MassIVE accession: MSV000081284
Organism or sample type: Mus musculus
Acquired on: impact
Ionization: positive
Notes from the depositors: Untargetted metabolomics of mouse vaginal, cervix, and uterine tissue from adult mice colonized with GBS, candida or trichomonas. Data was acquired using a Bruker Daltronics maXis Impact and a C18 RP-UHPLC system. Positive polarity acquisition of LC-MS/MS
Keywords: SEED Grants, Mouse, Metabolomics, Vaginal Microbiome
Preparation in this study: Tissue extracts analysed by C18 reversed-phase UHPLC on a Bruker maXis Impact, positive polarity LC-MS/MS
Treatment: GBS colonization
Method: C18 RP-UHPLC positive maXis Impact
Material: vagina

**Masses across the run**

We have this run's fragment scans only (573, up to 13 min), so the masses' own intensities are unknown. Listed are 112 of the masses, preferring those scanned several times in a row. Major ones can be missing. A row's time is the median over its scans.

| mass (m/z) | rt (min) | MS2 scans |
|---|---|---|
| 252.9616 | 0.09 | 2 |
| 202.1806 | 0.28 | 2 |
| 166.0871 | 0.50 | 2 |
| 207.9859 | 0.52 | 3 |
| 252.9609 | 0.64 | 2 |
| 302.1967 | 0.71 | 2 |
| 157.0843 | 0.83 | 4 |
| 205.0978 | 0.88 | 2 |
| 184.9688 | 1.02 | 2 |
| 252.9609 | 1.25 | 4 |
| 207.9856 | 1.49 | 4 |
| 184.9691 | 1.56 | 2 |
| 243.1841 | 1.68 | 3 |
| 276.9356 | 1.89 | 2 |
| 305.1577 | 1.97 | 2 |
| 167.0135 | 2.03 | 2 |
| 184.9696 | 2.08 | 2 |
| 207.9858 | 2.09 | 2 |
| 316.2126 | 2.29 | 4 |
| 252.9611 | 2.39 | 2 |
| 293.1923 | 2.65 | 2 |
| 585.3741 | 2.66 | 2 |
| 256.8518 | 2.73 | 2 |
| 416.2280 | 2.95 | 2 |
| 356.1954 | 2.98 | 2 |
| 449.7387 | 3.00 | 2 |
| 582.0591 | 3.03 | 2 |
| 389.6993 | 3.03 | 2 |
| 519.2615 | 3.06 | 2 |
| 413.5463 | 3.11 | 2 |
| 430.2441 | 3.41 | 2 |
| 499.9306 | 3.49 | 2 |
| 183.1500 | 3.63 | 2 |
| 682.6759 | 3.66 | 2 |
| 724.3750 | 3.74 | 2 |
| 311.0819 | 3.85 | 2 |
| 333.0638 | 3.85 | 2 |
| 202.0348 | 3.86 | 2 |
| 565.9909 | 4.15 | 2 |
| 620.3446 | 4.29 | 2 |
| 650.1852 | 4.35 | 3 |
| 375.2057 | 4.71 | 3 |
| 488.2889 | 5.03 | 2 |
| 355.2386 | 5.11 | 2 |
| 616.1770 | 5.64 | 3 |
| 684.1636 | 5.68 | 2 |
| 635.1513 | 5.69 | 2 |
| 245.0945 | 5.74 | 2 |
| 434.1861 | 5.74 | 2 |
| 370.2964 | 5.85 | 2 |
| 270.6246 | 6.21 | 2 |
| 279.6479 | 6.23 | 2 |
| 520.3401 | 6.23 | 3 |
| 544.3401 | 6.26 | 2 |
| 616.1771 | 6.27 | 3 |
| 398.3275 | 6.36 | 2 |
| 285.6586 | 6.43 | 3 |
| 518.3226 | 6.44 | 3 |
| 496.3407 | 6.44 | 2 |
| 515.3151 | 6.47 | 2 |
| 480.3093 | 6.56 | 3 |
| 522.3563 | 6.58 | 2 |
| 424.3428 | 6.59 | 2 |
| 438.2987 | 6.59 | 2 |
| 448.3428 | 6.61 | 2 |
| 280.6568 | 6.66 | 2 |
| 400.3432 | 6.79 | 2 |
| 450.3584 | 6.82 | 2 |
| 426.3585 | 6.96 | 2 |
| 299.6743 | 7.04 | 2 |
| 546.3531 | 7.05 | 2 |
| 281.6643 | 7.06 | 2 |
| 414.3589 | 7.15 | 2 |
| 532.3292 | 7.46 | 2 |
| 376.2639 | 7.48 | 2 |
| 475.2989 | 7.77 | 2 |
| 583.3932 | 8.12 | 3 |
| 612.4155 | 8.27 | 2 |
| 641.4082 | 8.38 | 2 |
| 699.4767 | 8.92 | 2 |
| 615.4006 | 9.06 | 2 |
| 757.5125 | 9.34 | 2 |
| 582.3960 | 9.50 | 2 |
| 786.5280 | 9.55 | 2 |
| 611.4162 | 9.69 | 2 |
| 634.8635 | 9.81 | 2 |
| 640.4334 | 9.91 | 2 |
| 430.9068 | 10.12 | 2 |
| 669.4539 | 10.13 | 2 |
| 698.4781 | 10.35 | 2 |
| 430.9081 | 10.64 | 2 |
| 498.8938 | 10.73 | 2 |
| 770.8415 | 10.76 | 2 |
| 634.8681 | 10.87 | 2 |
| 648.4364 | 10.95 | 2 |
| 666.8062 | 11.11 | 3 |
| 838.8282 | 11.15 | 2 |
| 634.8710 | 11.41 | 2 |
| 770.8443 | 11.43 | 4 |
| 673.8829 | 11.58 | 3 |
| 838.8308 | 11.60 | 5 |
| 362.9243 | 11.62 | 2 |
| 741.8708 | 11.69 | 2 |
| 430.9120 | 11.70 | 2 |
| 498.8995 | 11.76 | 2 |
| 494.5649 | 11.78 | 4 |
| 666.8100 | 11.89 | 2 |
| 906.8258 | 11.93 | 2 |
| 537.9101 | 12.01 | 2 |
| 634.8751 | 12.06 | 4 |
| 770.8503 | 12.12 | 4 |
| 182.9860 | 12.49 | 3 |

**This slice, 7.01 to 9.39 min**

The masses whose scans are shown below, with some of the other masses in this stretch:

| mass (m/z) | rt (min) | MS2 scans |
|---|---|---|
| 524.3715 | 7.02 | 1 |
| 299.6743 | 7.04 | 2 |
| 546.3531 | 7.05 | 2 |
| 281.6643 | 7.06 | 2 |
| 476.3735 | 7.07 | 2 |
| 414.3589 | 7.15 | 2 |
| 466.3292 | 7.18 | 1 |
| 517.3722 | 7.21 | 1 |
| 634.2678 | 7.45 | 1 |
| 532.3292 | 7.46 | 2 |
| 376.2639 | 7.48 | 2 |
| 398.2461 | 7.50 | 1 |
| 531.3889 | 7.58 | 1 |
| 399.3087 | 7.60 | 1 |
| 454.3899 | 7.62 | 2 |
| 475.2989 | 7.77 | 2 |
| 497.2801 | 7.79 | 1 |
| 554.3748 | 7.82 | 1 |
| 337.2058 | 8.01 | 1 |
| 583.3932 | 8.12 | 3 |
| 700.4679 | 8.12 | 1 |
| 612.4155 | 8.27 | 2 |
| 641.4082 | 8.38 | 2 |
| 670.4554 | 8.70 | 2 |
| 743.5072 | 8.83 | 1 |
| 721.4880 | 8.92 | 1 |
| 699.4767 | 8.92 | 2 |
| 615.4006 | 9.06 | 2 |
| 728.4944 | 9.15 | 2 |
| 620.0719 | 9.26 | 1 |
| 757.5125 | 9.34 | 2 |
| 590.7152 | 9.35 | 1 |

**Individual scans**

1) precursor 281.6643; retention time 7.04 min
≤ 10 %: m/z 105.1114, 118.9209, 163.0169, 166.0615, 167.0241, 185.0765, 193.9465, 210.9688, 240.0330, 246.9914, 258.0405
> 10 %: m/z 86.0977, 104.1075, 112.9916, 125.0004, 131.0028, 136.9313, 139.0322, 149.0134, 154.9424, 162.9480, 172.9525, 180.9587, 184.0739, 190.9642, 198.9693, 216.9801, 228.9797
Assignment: Reads as inorganic or metal-containing ion. A better scan would help confirm this.

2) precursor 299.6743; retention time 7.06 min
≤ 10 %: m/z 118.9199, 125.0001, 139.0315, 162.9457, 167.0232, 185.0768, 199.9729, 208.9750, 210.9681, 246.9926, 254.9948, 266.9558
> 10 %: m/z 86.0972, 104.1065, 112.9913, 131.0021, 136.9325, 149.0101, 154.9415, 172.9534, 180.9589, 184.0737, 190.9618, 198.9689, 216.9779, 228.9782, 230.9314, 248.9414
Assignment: Small ions: 86.0972 C5H12N+.

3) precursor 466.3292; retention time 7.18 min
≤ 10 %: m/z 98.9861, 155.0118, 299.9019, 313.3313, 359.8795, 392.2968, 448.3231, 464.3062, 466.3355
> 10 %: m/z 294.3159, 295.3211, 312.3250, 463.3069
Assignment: Probably LPE O-18:1, C23H48NO6P, as [M+H]+. A better scan would help confirm this.
Assigned peaks: 155.0118 = C3H8O5P+ | 294.3159 = C20H40N+ | 466.3355 = C23H49NO6P+ precursor

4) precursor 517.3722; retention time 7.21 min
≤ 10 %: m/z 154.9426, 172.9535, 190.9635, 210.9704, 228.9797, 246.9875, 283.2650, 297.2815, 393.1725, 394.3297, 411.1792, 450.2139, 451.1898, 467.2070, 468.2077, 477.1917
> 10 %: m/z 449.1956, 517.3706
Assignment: Best ion formula, uncertain: C26H54NaO8+. Another ion of the same compound would help confirm this.

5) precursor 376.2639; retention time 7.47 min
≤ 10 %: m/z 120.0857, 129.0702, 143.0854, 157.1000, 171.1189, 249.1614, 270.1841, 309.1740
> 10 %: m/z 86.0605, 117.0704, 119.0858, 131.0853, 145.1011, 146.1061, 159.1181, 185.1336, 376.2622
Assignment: Ion C26H34NO+, likely [M+H]+ of C26H33NO; structure open.
Assigned peaks: 86.0605 = C4H8NO+ | 117.0704 = C9H9+ | 119.0858 = C9H11+ | 129.0702 = C10H9+ | 131.0853 = C10H11+ | 143.0854 = C11H11+ | 145.1011 = C11H13+ | 159.1181 = C12H15+ | 185.1336 = C14H17+ | 376.2622 = C26H34NO+ precursor

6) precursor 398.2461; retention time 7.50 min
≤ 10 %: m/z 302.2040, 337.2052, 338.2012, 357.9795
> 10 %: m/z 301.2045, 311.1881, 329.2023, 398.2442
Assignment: Elutes with scan 5, and together they fit one molecule, C26H33NO, as [M+H]+ there and [M+Na]+ here. So this ion is probably C26H33NNaO+.

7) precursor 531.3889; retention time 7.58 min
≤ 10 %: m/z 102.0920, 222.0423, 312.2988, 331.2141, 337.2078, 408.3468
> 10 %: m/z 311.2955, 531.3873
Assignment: Best ion formula, uncertain: C27H56NaO8+. Class: Organooxygen compounds. Another ion of the same compound would help confirm this.
Assigned peaks: 311.2955 = C20H39O2+ | 531.3873 = C27H56NaO8+ precursor

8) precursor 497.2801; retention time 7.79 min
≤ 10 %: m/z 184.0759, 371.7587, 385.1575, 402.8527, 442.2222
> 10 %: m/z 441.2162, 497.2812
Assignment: [M+H]+ of C24H40N4O5S; best candidate, uncertain: Cc1c(C)c(S(=O)(=O)NC(N)=NCCCC(N)C(=O)OC(C)(C)C)c(C)c2c1OC(C)(C)CC2. A better scan would help confirm this.
Assigned peaks: 385.1575 = C16H25N4O5S+ | 441.2162 = C20H33N4O5S+ (loss of C4H8) | 497.2812 = C24H41N4O5S+ precursor
Structure candidates for C24H40N4O5S [M+H]+, most likely first: Cc1c(C)c(S(=O)(=O)NC(N)=NCCCC(N)C(=O)OC(C)(C)C)c(C)c2c1OC(C)(C)CC2 (53%) | other (47%)

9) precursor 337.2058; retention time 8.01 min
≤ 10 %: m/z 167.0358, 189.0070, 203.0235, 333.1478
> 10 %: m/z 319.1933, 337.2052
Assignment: Best ion formula, uncertain: C19H30ClN2O+. A better scan would help confirm this.

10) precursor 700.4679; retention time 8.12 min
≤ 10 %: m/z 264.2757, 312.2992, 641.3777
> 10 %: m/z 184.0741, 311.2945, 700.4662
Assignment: Best ion formula, uncertain: C36H72KNO7P+. Another ion of the same compound would help confirm this.
Assigned peaks: 311.2945 = C20H39O2+ | 700.4662 = C36H72KNO7P+ precursor

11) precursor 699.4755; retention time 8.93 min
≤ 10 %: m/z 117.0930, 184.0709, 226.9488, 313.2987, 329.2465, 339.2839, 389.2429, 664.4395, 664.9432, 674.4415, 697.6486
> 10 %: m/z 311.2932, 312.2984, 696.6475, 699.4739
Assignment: Best ion formula, uncertain: C37H68N2O8P+. A better scan would help confirm this.

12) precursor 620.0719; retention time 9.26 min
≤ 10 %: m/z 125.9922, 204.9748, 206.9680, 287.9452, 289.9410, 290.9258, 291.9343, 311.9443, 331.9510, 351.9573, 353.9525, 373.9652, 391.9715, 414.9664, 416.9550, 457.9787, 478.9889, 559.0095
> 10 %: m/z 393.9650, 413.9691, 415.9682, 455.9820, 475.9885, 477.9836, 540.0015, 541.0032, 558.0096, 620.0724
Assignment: Reads as inorganic or metal-containing ion.

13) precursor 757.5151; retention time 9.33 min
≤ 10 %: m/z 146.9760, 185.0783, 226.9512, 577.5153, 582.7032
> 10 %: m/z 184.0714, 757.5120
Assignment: Best ion formula, uncertain: C40H74N2O9P+. A better scan would help confirm this.

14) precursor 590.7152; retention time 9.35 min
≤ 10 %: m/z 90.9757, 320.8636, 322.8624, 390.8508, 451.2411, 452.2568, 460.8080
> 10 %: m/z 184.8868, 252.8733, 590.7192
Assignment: Reads as inorganic or metal-containing ion. A better scan would help confirm this.

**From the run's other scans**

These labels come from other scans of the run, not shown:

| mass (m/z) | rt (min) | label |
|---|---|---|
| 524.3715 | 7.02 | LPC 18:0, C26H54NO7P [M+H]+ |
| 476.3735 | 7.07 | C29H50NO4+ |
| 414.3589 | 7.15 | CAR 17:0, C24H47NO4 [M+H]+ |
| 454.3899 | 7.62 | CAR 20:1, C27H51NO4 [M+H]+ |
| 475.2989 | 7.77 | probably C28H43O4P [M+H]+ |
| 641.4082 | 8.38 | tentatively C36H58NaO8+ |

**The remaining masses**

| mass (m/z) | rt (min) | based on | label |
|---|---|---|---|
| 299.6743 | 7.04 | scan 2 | no label |
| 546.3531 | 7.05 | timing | probably [M+Na]+ of the molecule that gives 524.3715 (LPC 18:0) |
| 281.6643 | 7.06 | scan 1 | probably an inorganic or metal-containing ion |
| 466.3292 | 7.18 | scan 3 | likely LPE O-18:1, C23H48NO6P [M+H]+ |
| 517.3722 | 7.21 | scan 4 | tentatively C26H54NaO8+ |
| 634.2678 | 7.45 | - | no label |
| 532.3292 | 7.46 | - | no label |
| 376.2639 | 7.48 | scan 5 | probably C26H33NO [M+H]+ |
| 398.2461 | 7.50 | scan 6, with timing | probably [M+Na]+ of the molecule that gives 376.2639 (C26H33NO) |
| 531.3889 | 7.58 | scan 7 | tentatively C27H56NaO8+ |
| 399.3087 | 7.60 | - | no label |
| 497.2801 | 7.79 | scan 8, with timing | tentatively Cc1c(C)c(S(=O)(=O)NC(N)=NCCCC(N)C(=O)OC(C)(C)C)c(C)c2c1OC(C)(C)CC2, C24H40N4O5S [M+H]+, though it may just be [M+Na]+ of the molecule that gives 475.2989 (C28H43O4P) |
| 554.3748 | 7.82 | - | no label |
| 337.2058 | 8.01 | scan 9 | tentatively C19H30ClN2O+ |
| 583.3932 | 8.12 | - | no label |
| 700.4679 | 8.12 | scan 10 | tentatively C36H72KNO7P+ |
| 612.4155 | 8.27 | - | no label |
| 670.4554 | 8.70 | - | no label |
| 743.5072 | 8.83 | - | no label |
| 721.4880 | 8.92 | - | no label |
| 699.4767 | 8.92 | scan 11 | tentatively C37H68N2O8P+ |
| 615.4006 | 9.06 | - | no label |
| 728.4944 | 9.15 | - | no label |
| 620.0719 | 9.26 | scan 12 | probably an inorganic or metal-containing ion |
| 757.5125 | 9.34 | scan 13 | tentatively C40H74N2O9P+ |
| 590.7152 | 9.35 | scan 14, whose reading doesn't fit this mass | no label |

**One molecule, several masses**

- At 7.02 min, 2 masses probably come from one molecule, LPC 18:0 (C26H54NO7P): 524.3715 [M+H]+ and 546.3531 [M+Na]+.
- At 7.48 min, 2 masses probably come from one molecule, C26H33NO: 376.2639 [M+H]+ and 398.2461 [M+Na]+.